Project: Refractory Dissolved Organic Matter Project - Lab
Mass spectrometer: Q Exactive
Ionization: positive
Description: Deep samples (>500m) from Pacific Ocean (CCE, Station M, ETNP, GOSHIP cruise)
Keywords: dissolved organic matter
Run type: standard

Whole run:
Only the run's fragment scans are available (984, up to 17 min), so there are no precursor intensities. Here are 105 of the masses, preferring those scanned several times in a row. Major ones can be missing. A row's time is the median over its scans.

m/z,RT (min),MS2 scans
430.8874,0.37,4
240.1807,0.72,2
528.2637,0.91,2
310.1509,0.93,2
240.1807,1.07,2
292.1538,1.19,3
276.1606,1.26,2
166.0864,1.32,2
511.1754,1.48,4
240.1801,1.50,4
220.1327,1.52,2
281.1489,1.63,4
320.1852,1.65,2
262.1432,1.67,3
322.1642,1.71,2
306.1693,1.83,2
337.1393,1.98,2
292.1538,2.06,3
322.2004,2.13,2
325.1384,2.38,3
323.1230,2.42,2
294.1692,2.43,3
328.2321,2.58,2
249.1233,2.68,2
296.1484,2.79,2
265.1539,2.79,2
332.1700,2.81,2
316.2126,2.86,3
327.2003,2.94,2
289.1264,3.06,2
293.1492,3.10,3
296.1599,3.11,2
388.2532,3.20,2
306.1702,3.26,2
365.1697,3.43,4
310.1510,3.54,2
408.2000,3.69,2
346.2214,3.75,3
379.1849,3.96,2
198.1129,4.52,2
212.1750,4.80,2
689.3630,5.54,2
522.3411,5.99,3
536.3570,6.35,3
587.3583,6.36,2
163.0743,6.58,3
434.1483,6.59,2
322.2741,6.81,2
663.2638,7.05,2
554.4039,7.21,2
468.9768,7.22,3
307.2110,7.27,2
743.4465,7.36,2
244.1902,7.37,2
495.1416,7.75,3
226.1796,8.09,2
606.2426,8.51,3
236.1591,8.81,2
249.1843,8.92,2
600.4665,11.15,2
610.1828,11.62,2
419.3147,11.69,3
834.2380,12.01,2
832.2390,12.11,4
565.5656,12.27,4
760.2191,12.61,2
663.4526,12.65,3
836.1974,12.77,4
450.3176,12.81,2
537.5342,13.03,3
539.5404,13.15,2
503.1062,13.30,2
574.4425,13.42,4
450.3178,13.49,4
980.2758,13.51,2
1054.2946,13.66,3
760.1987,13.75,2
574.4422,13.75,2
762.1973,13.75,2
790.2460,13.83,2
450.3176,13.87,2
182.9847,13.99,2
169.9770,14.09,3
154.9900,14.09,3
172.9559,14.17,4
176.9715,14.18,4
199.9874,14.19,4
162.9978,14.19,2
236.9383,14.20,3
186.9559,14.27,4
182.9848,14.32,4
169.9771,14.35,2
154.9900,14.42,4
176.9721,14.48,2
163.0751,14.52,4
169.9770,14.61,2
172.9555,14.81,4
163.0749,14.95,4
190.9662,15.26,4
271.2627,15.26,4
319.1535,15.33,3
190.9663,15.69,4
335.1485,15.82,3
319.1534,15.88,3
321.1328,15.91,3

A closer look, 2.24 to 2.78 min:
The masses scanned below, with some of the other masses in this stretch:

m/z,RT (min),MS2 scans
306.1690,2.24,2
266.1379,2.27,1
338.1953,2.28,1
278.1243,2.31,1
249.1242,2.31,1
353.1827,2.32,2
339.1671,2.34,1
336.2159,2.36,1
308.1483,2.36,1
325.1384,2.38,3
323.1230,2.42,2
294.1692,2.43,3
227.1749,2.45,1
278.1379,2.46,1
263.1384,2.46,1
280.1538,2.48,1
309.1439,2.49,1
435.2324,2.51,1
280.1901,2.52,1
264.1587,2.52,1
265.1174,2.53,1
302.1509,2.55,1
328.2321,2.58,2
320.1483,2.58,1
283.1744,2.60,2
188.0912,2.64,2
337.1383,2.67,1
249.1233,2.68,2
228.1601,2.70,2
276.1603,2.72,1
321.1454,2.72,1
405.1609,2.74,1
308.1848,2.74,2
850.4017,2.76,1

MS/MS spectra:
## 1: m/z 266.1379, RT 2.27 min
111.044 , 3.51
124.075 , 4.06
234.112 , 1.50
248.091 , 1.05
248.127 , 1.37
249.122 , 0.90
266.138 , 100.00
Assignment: The ion is C14H20NO4+. Confidence 0.99.
Peaks: 111.044 C6H7O2+; 124.075 C7H10NO+; 234.112 C13H16NO3+ (loss of CH4O); 248.127 C14H18NO3+ (loss of H2O); 266.138 precursor

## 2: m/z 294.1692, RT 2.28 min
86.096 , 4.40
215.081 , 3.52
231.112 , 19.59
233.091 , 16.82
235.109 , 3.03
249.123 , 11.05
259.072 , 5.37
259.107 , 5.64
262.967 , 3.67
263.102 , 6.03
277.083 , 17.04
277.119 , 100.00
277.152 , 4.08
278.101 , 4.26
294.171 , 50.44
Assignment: Reads as metal adduct ion. Confidence 0.71.

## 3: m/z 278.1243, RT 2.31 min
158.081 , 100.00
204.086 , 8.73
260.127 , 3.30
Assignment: C11H20NO7+; most likely C11H19NO7 as [M+H]+. No structure assigned. Confidence 0.97. Class: Carboxylic acids and derivatives.
Peaks: 158.081 C7H12NO3+; 204.086 C8H14NO5+ (loss of C3H6O2)

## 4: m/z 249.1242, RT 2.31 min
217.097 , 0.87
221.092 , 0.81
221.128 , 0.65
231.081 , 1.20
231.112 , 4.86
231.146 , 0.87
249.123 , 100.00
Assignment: The ion is C13H17N2O3+. Confidence 0.96.
Peaks: 217.097 C12H13N2O2+ (loss of CH4O); 221.128 C12H17N2O2+ (loss of CO); 231.112 C13H15N2O2+ (loss of H2O); 249.123 precursor

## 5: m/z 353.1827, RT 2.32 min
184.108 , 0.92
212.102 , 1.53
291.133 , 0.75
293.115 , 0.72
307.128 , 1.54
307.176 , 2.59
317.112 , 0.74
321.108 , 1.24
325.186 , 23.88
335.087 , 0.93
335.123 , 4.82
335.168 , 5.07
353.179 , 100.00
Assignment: The ion is C16H25N4O5+. Confidence 1.00.
Peaks: 212.102 C9H14N3O3+; 307.128 C15H19N2O5+ (loss of CH6N2); 307.176 C15H23N4O3+ (loss of CH2O2); 325.186 C15H25N4O4+ (loss of CO); 353.179 precursor

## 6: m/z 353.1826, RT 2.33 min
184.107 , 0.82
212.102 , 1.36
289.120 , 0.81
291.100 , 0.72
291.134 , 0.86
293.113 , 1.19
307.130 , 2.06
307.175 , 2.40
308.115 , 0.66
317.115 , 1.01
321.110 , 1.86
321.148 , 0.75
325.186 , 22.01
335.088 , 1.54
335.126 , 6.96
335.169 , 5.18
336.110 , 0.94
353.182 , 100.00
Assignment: The ion is C16H25N4O5+. This scan alone may not settle the call. Confidence 0.96.
Peaks: 212.102 C9H14N3O3+; 293.113 C14H17N2O5+ (loss of C2H8N2); 307.175 C15H23N4O3+ (loss of CH2O2); 325.186 C15H25N4O4+ (loss of CO); 335.169 C16H23N4O4+ (loss of H2O); 353.182 precursor

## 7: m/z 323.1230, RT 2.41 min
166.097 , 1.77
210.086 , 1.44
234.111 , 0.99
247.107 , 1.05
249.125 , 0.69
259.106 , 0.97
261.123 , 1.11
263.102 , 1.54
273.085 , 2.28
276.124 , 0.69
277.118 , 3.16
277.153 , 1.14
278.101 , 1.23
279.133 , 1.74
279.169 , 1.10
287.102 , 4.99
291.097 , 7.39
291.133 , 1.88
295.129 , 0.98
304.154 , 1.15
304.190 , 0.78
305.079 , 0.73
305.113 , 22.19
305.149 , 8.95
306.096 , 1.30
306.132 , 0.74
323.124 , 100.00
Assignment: The ion is C15H19N2O6+. Confidence 0.94.
Peaks: 234.111 C13H16NO3+ (loss of C2H3NO3); 247.107 C13H15N2O3+ (loss of C2H4O3); 259.106 C14H15N2O3+ (loss of CH2O2 + H2O); 261.123 C14H17N2O3+ (loss of CH2O3); 263.102 C13H15N2O4+ (loss of C2H4O2); 273.085 C14H13N2O4+; 277.118 C14H17N2O4+ (loss of CH2O2); 278.101 C14H16NO5+ (loss of CH3NO); 279.133 C14H19N2O4+ (loss of CO2); 287.102 C15H15N2O4+ (loss of 2 H2O); 291.097 C14H15N2O5+ (loss of CH4O); 305.113 C15H17N2O5+ (loss of H2O); 306.096 C15H16NO6+ (loss of NH3); 323.124 precursor

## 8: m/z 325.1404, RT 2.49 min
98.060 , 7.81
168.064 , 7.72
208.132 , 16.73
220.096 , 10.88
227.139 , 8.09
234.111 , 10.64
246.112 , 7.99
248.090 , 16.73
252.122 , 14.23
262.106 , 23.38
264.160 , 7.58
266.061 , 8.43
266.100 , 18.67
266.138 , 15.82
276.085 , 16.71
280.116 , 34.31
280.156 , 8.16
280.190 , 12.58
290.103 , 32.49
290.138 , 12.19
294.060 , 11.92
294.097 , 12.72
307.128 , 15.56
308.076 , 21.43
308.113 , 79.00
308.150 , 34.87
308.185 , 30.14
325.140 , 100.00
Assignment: Neutral losses: NH3 to 308.113, CH5N to 294.097, H2O + NH3 to 290.103. Small ions: 98.060 C5H8NO+.

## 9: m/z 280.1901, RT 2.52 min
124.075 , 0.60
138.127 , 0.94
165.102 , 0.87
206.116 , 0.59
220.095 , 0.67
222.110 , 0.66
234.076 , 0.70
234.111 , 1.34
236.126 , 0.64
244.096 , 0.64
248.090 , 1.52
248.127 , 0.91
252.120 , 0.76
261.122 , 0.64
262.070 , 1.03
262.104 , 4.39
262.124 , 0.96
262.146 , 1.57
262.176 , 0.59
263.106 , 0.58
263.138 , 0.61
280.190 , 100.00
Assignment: Tentative composition C16H26NO3+. This spectrum alone may not be enough to confirm it.

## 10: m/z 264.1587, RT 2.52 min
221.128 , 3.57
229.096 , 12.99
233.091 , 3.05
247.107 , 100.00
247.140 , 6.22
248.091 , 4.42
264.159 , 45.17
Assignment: Probably not a sample metabolite as such: calcium adduct ion, CaC9H26N3O3+. Confidence 0.52.

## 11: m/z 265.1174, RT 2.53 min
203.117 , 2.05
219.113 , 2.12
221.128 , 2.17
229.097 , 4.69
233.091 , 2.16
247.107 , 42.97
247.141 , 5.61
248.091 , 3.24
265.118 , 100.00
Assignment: C13H17N2O4+; most likely C13H16N2O4 as [M+H]+. No structure assigned. Confidence 0.73.
Peaks: 203.117 C12H15N2O+ (loss of CH2O3); 221.128 C12H17N2O2+ (loss of CO2); 229.097 C13H13N2O2+ (loss of 2 H2O); 233.091 C12H13N2O3+ (loss of CH4O); 247.107 C13H15N2O3+ (loss of H2O); 248.091 C13H14NO4+ (loss of NH3); 265.118 precursor

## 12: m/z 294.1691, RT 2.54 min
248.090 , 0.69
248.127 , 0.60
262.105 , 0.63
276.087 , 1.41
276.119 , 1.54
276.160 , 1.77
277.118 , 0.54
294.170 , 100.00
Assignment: Tentative composition C16H24NO4+. This ion alone may not settle the call.

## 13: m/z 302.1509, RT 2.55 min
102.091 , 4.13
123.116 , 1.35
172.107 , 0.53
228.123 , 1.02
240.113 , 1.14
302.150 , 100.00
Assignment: Small ions: 172.107 C7H14N3O2+, 123.116 C9H15+, 102.091 C5H12NO+. Formula candidates: C14H25NO4P+ 0.37.

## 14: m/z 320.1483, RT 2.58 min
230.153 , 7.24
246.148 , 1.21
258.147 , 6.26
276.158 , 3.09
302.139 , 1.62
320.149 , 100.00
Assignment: The ion is C17H22NO5+. Confidence 0.99.
Peaks: 230.153 C15H20NO+ (loss of C2H2O4); 246.148 C15H20NO2+ (loss of C2H2O3); 258.147 C16H20NO2+ (loss of CH2O3); 276.158 C16H22NO3+ (loss of CO2); 320.149 precursor

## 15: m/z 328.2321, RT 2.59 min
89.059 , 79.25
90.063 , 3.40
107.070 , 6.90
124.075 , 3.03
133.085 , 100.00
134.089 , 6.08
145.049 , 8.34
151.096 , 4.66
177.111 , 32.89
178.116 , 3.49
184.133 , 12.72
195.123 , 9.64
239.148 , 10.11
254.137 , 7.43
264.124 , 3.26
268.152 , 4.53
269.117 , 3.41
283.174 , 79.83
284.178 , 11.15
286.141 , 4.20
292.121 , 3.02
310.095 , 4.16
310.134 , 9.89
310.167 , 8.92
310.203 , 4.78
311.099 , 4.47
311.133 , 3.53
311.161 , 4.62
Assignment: C14H34NO7+; most likely C14H30O7 as [M+NH4]+. No structure assigned. Confidence 0.87. Class: Organooxygen compounds.
Peaks: 89.059 C4H9O2+; 107.070 C4H11O3+; 133.085 C6H13O3+; 145.049 C6H9O4+; 151.096 C6H15O4+; 177.111 C8H17O4+; 195.123 C8H19O5+; 239.148 C10H23O6+ (loss of C4H11NO); 283.174 C12H27O7+ (loss of C2H7N)
Ranked candidates for C14H30O7 [M+NH4]+: CCOCCOCCOCCOCCOCCOCCO, p=58%; not listed, p=42%

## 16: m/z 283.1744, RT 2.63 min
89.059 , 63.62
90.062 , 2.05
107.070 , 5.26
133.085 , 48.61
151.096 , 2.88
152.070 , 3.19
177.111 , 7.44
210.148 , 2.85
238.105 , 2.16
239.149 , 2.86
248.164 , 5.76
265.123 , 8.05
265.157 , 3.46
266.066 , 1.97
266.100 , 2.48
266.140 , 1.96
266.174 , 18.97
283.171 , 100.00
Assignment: Small ions: 152.070 C8H10NO2+, 133.085 C6H13O3+, 107.070 C4H11O3+, 89.059 C4H9O2+. Often a marker: 133.085 (polyethylene glycol unit), 89.059 (polyethylene glycol unit); isomers are possible. Formula candidates: C12H27O7+ 0.48. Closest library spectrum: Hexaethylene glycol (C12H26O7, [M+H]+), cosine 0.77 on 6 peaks; too weak to name it.

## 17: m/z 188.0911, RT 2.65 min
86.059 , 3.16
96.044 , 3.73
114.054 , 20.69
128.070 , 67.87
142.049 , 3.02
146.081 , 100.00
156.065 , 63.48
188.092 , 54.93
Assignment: The ion is C8H14NO4+. Confidence 1.00.
Peaks: 114.054 C5H8NO2+ (loss of C3H6O2); 128.070 C6H10NO2+ (loss of C2H4O2); 146.081 C6H12NO3+ (loss of C2H2O); 156.065 C7H10NO3+ (loss of CH4O); 188.092 precursor

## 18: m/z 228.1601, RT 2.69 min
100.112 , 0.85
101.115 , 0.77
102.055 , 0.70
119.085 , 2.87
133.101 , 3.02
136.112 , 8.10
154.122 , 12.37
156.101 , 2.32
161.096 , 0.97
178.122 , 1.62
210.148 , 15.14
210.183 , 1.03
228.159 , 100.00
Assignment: C12H22NO3+; most likely C12H21NO3 as [M+H]+. No structure assigned. Confidence 0.91.
Peaks: 100.112 C6H14N+; 102.055 C4H8NO2+; 119.085 C9H11+; 133.101 C10H13+; 136.112 C9H14N+ (loss of C3H8O3); 154.122 C9H16NO+ (loss of C3H6O2); 156.101 C8H14NO2+ (loss of C4H8O); 161.096 C11H13O+; 178.122 C11H16NO+; 210.148 C12H20NO2+ (loss of H2O); 228.159 precursor

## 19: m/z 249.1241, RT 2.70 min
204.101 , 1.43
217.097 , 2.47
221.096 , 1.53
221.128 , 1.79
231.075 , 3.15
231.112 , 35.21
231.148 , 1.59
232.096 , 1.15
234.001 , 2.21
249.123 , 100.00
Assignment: The ion is C13H17N2O3+. Confidence 1.00.
Peaks: 204.101 C12H14NO2+ (loss of CH3NO); 217.097 C12H13N2O2+ (loss of CH4O); 221.128 C12H17N2O2+ (loss of CO); 231.112 C13H15N2O2+ (loss of H2O); 249.123 precursor
Ranked candidates for C13H16N2O3 [M+H]+: CC1=C(N2CC2)C(=O)C(CCO)=C(N2CC2)C1=O, p=7%; Cc1c(CO)c2c(n1C)C(=O)C=C(N(C)C)C2=O, p=7%; not listed, p=86%

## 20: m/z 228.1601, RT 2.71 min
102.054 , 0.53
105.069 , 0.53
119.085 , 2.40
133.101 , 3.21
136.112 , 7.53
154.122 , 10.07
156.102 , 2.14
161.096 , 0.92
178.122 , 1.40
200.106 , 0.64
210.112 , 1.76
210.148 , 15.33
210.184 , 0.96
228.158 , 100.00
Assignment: C12H22NO3+; most likely C12H21NO3 as [M+H]+. No structure assigned. Confidence 0.87.
Peaks: 119.085 C9H11+; 133.101 C10H13+; 136.112 C9H14N+ (loss of C3H8O3); 154.122 C9H16NO+ (loss of C3H6O2); 156.102 C8H14NO2+ (loss of C4H8O); 161.096 C11H13O+; 178.122 C11H16NO+; 210.148 C12H20NO2+ (loss of H2O); 228.158 precursor

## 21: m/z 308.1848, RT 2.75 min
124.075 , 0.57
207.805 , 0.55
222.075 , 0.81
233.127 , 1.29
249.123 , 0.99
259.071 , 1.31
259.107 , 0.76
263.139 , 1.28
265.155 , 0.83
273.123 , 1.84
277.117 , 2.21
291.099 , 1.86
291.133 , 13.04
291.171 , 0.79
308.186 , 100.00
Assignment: Reads as metal adduct ion. This scan alone may not settle the call. Confidence 0.78.

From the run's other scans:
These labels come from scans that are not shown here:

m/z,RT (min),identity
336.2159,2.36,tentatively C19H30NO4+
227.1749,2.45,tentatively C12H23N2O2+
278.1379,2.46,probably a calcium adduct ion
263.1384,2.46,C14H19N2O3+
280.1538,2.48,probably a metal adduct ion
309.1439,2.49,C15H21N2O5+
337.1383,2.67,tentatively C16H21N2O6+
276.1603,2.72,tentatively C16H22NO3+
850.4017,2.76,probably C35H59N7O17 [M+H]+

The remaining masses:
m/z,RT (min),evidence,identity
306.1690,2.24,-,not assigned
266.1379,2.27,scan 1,C14H20NO4+
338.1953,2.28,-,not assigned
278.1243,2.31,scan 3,probably C11H19NO7 [M+H]+
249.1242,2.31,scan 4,C13H17N2O3+
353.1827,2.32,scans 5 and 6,C16H25N4O5+
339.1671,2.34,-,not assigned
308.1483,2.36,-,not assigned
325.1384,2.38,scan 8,not assigned
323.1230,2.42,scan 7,C15H19N2O6+
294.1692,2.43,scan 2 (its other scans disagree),probably a metal adduct ion
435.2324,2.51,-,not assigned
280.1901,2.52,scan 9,tentatively C16H26NO3+
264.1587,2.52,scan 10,probably a calcium adduct ion
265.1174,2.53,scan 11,probably C13H16N2O4 [M+H]+
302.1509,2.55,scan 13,not assigned
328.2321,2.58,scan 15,probably C14H30O7 [M+NH4]+
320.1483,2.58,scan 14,C17H22NO5+
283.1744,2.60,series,"probably a PEG-type polymer or detergent, in a series with steps of C2H4O"
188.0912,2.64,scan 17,C8H14NO4+
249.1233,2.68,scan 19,C13H17N2O3+
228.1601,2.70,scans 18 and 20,probably C12H21NO3 [M+H]+
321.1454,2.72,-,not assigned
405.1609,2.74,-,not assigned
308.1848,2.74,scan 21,probably a metal adduct ion